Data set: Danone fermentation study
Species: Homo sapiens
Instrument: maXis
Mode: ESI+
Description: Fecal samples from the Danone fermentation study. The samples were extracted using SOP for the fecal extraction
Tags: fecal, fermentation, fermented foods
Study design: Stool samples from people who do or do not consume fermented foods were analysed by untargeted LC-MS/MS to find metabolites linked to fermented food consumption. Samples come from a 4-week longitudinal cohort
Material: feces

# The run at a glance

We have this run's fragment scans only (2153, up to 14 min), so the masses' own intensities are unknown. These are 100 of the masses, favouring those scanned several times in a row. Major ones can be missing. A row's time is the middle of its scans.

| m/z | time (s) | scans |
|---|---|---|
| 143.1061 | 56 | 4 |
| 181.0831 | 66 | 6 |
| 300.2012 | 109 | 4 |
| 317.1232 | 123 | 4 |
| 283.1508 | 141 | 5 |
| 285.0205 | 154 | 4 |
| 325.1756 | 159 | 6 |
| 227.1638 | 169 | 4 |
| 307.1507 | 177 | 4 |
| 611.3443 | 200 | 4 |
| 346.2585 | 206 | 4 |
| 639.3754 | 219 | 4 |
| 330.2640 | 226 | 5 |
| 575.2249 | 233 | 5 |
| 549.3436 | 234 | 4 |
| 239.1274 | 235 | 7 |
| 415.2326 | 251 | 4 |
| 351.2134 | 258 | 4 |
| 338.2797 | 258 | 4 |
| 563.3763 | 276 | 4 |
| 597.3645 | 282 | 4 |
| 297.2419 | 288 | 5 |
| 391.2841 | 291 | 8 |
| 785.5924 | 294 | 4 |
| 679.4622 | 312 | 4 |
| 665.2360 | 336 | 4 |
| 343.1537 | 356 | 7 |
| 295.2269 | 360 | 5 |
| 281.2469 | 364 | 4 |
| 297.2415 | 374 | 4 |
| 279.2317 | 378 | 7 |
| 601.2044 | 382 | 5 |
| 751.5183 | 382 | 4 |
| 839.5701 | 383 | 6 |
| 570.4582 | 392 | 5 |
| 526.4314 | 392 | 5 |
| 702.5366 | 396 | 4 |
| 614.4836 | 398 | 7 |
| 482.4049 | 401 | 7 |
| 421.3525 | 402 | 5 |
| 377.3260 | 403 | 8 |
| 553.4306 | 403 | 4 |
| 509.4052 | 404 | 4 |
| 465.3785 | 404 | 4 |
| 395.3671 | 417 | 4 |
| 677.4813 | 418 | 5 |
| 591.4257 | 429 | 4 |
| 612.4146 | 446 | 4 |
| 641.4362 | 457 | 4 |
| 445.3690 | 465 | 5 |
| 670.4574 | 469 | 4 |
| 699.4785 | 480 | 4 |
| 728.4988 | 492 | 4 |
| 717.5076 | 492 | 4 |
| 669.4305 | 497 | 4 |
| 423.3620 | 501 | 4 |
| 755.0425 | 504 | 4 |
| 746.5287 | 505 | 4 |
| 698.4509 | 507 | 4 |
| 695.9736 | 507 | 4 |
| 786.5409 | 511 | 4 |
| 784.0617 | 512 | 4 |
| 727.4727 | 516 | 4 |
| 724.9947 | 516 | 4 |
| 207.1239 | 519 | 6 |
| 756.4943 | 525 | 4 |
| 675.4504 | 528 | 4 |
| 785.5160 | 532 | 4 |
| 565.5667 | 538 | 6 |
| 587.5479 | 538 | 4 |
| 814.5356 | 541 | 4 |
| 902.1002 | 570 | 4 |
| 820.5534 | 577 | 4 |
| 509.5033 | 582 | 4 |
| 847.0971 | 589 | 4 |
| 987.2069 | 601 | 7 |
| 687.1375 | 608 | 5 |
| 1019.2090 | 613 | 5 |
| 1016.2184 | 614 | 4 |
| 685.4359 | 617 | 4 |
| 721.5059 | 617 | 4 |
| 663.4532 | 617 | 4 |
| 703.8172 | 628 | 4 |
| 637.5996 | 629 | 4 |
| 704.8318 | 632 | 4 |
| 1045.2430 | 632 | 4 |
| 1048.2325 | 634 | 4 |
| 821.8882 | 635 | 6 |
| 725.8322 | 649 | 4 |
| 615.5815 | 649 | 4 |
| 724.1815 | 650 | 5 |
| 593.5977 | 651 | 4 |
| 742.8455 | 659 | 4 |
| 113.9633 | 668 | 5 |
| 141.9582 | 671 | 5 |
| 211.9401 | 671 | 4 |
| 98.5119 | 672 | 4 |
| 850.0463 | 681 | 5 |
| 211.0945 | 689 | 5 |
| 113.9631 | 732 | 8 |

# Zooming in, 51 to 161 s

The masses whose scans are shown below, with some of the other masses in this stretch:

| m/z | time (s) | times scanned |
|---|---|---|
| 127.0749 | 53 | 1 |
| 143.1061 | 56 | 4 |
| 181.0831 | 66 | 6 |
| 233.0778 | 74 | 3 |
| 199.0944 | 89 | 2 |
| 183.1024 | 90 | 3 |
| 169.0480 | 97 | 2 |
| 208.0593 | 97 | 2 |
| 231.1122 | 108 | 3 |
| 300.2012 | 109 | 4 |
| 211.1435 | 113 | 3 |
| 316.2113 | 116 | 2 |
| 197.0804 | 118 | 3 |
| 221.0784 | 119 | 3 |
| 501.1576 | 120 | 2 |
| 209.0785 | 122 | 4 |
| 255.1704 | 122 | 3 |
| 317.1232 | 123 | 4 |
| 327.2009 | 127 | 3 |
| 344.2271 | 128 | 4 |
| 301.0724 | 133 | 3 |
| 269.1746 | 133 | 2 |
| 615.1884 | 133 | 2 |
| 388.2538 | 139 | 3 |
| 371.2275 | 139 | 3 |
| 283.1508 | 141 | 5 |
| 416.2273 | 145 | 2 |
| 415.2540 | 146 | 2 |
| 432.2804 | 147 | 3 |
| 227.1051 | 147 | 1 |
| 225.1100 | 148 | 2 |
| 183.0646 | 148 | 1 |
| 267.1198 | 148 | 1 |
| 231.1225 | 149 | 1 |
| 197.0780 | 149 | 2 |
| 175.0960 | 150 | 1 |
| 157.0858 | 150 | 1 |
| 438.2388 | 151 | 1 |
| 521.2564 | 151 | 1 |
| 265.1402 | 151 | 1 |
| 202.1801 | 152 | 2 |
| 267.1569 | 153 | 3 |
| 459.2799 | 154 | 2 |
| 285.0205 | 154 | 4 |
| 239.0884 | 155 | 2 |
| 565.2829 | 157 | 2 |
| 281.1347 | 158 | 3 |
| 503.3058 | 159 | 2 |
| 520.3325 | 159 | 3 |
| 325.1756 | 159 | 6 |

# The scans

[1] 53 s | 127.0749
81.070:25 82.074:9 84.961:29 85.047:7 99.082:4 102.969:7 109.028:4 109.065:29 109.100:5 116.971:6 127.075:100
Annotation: Tentative composition C7H11O2+. A better scan would help confirm this.

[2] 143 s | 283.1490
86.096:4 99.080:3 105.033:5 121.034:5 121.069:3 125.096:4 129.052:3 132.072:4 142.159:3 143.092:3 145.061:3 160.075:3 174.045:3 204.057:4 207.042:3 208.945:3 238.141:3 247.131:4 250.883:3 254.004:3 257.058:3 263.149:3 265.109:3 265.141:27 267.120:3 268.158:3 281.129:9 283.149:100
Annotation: Small ions: 143.092 C5H11N4O+, 142.159 C9H20N+, 125.096 C8H13O+, 86.096 C5H12N+.

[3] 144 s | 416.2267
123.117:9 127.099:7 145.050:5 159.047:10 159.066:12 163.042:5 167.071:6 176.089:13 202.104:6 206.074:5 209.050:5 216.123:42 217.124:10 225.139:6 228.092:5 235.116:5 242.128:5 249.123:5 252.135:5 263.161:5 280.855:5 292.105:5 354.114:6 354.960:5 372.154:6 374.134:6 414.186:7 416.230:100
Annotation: Small ions: 159.066 C8H7N4+, 123.117 C9H15+.

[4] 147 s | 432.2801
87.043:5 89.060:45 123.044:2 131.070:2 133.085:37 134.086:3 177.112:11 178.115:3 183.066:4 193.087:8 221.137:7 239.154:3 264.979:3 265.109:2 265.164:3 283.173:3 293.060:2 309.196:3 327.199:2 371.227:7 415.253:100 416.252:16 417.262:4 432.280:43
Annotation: [M+NH4]+ of C18H38O10, probably Nonaethylene glycol, OCCOCCOCCOCCOCCOCCOCCOCCOCCO. Class: Organooxygen compounds.
Fragment ions:
  m/z 87.043 C4H7O2+
  m/z 89.060 C4H9O2+ (*CCOCCO)
  m/z 133.085 C6H13O3+ (*CCOCCOCCO)
  m/z 177.112 C8H17O4+ (*CCOCCOCCOCCO)
  m/z 221.137 C10H21O5+ (*CCOCCOCCOCCOCCO)
  m/z 371.227 C16H35O9+ (*OCCOCCOCCOCCOCCOCCOCCOCCO)
  m/z 415.253 C18H39O10+ (NH3 lost)
  m/z 432.280 precursor
Chance of each structure for C18H38O10 [M+NH4]+:
  Nonaethylene glycol, OCCOCCOCCOCCOCCOCCOCCOCCOCCO: 0.85
  none of these: 0.15

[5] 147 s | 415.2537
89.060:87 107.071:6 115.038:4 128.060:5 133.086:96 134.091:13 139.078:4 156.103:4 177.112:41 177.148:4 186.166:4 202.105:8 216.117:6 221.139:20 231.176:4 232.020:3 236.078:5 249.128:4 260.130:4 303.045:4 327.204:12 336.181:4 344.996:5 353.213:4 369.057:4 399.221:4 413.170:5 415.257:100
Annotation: Comes out with scan 4, and together they fit one molecule, C18H38O10, as [M+NH4]+ there and [M+H]+ here. Without that clue: Small ions: 133.086 C6H13O3+, 107.071 C4H11O3+, 89.060 C4H9O2+. Commonly read as 133.086 (polyethylene glycol unit), 89.060 (polyethylene glycol unit), though other structures fit. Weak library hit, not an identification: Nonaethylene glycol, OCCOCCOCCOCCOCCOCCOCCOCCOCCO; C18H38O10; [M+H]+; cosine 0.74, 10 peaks.

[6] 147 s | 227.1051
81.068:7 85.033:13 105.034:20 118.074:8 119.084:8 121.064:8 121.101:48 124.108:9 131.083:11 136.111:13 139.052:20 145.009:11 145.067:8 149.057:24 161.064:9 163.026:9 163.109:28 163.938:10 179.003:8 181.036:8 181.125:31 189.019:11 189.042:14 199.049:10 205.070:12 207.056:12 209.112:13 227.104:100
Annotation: Precursor loses C6H6 to 149.057. Small ions: 136.111 C9H14N+, 121.101 C9H13+.

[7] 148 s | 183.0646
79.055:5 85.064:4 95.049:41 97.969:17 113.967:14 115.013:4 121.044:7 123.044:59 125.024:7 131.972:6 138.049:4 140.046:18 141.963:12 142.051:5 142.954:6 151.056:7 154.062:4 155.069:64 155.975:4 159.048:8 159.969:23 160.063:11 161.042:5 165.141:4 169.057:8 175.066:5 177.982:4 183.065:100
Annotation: Tentatively Syringaldehyde, COc1cc(C=O)cc(OC)c1O or a related isomer (C9H10O4, [M+H]+). A better scan would help confirm this.
Fragment ions:
  m/z 85.064 C5H9O+ (C4H2O3 lost)
  m/z 95.049 C6H7O+ (C3H4O3 lost)
  m/z 123.044 C7H7O2+ (C2H4O2 lost)
  m/z 140.046 C7H8O3+•
  m/z 155.069 C8H11O3+ (CO lost)
  m/z 183.065 precursor
Chance of each structure for C9H10O4 [M+H]+:
  Syringaldehyde, COc1cc(C=O)cc(OC)c1O: 0.24
  3,4-Dimethoxy-5-hydroxybenzaldehyde, COc1cc(C=O)cc(O)c1OC: 0.07
  none of these: 0.69

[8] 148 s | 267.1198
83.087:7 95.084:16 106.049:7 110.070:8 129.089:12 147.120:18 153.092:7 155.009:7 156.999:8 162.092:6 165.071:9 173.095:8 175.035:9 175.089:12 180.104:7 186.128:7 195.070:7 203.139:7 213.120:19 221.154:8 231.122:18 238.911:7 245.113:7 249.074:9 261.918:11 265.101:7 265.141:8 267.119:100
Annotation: Composition C12H20NaO5+; not identified further. This ion alone may not settle the call.

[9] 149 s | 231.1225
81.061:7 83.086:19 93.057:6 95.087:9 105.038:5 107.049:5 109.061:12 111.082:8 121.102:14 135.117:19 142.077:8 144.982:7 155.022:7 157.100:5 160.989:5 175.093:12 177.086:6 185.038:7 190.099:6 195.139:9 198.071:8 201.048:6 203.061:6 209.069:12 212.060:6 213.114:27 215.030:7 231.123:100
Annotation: Composition C11H19O5+; not identified further. A better scan would help confirm this.

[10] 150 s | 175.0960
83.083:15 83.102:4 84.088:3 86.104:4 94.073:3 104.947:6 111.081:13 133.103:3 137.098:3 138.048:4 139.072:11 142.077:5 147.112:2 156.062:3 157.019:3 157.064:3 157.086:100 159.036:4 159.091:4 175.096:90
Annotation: Ion C8H15O4+, likely [M+H]+ of C8H14O4; structure open. A better scan would help confirm this.
Fragment ions:
  m/z 111.081 C7H11O+ (CH2O2 + H2O lost)
  m/z 157.086 C8H13O3+ (H2O lost)
  m/z 175.096 precursor
Chance of each structure for C8H14O4 [M+H]+:
  Suberic acid, O=C(O)CCCCCCC(=O)O: 0.36
  none of these: 0.64

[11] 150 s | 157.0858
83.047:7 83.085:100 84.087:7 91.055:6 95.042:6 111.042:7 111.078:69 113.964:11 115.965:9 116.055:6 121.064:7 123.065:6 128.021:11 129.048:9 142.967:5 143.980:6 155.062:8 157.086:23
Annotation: Appears at about the same time as scan 10, and the two masses fit one molecule, C8H14O4, as [M+H]+ there and [M+H-H2O]+ here. That would make the ion C8H13O3+.
Fragment ions:
  m/z 83.085 C6H11+ (C2H2O3 lost)
  m/z 91.055 C7H7+
  m/z 121.064 C8H9O+ (2 H2O lost)
  m/z 157.086 precursor
Chance of each structure for C8H12O3 [M+H]+:
  3,3,5-trimethyloxane-2,6-dione, CC1CC(C)(C)C(=O)OC1=O: 0.17
  3-methyl-3-propyloxolane-2,5-dione, CCCC1(C)CC(=O)OC1=O: 0.06
  3-methyl-4-propan-2-yloxolane-2,5-dione, CC(C)C1C(=O)OC(=O)C1C: 0.05
  3,3,4-trimethyloxane-2,6-dione, CC1CC(=O)OC(=O)C1(C)C: 0.03
  none of these: 0.69

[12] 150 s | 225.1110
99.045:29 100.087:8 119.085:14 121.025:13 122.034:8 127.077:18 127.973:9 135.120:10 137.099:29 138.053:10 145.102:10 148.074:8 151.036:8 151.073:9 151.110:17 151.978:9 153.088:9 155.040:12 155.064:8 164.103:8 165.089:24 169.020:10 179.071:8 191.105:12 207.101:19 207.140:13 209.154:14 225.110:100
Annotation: Composition C12H17O4+; not identified further. A better scan would help confirm this.

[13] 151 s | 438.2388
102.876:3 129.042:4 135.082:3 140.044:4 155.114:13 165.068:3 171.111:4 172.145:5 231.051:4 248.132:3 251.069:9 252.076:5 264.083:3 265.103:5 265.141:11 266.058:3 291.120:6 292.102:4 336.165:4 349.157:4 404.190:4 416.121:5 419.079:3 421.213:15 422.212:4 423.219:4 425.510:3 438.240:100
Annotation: Tentative composition C25H32N3O4+.

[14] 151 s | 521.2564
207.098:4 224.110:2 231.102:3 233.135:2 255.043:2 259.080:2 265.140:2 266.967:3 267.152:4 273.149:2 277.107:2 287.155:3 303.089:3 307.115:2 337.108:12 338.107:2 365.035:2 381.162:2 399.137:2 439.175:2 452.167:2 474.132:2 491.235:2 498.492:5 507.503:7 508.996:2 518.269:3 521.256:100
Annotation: Tentative composition C22H42NaO12+. This ion alone may not settle the call.

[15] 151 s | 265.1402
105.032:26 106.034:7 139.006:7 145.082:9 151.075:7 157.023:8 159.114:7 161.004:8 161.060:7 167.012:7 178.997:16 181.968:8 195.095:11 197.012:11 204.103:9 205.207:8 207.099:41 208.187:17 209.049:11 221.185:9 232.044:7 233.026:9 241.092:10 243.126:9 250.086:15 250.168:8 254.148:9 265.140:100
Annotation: Tentative composition C13H22NaO4+. A better scan would help confirm this.

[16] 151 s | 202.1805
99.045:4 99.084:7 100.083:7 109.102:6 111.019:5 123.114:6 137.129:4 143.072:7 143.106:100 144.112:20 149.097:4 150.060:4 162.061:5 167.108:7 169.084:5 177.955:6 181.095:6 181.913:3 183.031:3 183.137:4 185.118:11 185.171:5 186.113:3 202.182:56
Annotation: Precursor loses C3H9N to 143.106. Small ions: 143.106 C8H15O2+.

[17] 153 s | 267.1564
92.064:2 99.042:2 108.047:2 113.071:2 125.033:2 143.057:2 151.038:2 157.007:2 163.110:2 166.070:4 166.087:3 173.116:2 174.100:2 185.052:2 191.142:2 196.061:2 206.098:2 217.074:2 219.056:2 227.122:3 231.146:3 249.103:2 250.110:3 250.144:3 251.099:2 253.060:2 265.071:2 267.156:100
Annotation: Tentative composition C13H24NaO4+. A better scan would help confirm this.

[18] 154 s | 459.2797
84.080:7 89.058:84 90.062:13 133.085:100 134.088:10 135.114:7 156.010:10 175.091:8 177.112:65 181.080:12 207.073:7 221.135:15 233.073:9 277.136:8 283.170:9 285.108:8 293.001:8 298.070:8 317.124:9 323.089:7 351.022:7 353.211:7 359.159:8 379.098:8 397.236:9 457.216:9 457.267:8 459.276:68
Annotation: [M+H]+ of C20H42O11, probably decaethylene glycol, OCCOCCOCCOCCOCCOCCOCCOCCOCCOCCO. Class: Organooxygen compounds.
Fragment ions:
  m/z 133.085 C6H13O3+ (*CCOCCOCCO)
  m/z 177.112 C8H17O4+ (*CCOCCOCCOCCO)
  m/z 459.276 precursor
Chance of each structure for C20H42O11 [M+H]+:
  decaethylene glycol, OCCOCCOCCOCCOCCOCCOCCOCCOCCOCCO: 0.79
  none of these: 0.21

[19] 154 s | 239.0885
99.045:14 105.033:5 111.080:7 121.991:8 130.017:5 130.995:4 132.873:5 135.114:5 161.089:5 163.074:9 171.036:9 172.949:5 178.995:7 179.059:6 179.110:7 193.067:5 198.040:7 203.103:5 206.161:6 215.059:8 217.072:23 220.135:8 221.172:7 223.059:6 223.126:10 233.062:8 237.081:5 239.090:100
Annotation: Tentative composition C10H16NaO5+. This ion alone may not settle the call.

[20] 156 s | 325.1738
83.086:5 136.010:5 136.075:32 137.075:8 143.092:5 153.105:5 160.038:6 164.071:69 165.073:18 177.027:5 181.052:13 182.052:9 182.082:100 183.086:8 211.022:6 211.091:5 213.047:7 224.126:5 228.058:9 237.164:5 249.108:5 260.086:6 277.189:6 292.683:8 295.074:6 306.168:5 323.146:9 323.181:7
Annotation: Tentative composition C16H25N2O5+. A better scan would help confirm this.
Fragment ions:
  m/z 136.075 C8H10NO+ (C8H15NO4 lost)
  m/z 160.038 C9H6NO2+
  m/z 182.082 C9H12NO3+ (C7H13NO2 lost)

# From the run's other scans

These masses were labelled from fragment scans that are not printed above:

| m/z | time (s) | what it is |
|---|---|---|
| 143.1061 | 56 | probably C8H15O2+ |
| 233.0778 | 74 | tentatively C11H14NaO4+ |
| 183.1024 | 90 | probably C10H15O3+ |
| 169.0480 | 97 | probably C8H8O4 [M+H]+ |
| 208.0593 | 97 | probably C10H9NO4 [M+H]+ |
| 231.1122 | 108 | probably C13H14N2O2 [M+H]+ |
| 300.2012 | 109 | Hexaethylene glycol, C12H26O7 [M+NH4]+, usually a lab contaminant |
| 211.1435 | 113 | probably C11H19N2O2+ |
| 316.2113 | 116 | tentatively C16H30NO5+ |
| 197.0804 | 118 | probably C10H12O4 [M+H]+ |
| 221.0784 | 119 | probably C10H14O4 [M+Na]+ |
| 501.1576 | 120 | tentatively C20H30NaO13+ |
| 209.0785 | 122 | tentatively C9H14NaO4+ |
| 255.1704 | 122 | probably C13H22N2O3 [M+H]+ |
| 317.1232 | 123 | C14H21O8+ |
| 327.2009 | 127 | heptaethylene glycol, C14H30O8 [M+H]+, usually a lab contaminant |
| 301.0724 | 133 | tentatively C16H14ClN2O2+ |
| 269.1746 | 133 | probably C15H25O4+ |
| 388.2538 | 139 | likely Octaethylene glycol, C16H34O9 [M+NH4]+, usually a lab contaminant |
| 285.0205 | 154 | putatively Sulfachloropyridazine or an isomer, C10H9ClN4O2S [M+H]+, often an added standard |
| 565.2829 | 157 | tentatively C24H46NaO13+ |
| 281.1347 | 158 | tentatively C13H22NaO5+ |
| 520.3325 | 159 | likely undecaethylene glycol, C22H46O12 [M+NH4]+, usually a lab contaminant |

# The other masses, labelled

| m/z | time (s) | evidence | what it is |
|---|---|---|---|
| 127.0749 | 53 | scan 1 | tentatively C7H11O2+ |
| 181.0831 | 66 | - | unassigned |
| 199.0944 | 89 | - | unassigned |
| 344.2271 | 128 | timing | probably [M+NH4]+ of the molecule that gives 327.2009 (heptaethylene glycol), usually a lab contaminant |
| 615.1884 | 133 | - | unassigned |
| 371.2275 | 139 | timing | probably [M+H]+ of the molecule that gives 388.2538 (likely Octaethylene glycol), usually a lab contaminant |
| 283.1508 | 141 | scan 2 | unassigned |
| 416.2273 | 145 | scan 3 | unassigned |
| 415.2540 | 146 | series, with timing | probably [M+H]+ of the molecule that gives 432.2804 (likely Nonaethylene glycol), usually a lab contaminant |
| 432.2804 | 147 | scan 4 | likely Nonaethylene glycol, C18H38O10 [M+NH4]+, usually a lab contaminant |
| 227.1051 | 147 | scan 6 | unassigned |
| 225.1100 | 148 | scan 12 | probably C12H17O4+ |
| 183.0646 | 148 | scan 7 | tentatively Syringaldehyde or an isomer, C9H10O4 [M+H]+ |
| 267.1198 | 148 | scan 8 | probably C12H20NaO5+ |
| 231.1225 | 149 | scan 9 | probably C11H19O5+ |
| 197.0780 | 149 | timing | probably [M+Na]+ of the molecule that gives 175.0960 (C8H14O4) |
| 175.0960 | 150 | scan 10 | probably C8H14O4 [M+H]+ |
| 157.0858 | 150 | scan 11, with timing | probably [M+H-H2O]+ of the molecule that gives 175.0960 (C8H14O4) |
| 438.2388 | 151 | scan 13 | tentatively C25H32N3O4+ |
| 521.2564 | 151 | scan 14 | tentatively C22H42NaO12+ |
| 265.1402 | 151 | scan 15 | tentatively C13H22NaO4+ |
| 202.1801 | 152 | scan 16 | unassigned |
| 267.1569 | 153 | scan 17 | tentatively C13H24NaO4+ |
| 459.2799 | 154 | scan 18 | likely decaethylene glycol, C20H42O11 [M+H]+, usually a lab contaminant |
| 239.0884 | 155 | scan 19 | tentatively C10H16NaO5+ |
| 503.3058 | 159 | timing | probably [M+H]+ of the molecule that gives 520.3325 (likely undecaethylene glycol), usually a lab contaminant |
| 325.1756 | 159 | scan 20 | tentatively C16H25N2O5+ |

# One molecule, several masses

- At 127 s, 2 masses probably come from one molecule, heptaethylene glycol (C14H30O8), usually a lab contaminant: 327.2009 [M+H]+ and 344.2271 [M+NH4]+.
- At 139 s, 2 masses probably come from one molecule, likely Octaethylene glycol (C16H34O9), usually a lab contaminant: 388.2538 [M+NH4]+ and 371.2275 [M+H]+.
- At 147 s, 2 masses probably come from one molecule, likely Nonaethylene glycol (C18H38O10), usually a lab contaminant: 432.2804 [M+NH4]+ and 415.2540 [M+H]+.
- At 150 s, 3 masses probably come from one molecule, C8H14O4: 175.0960 [M+H]+, 197.0780 [M+Na]+ and 157.0858 [M+H-H2O]+.
- At 159 s, 2 masses probably come from one molecule, likely undecaethylene glycol (C22H46O12), usually a lab contaminant: 520.3325 [M+NH4]+ and 503.3058 [M+H]+.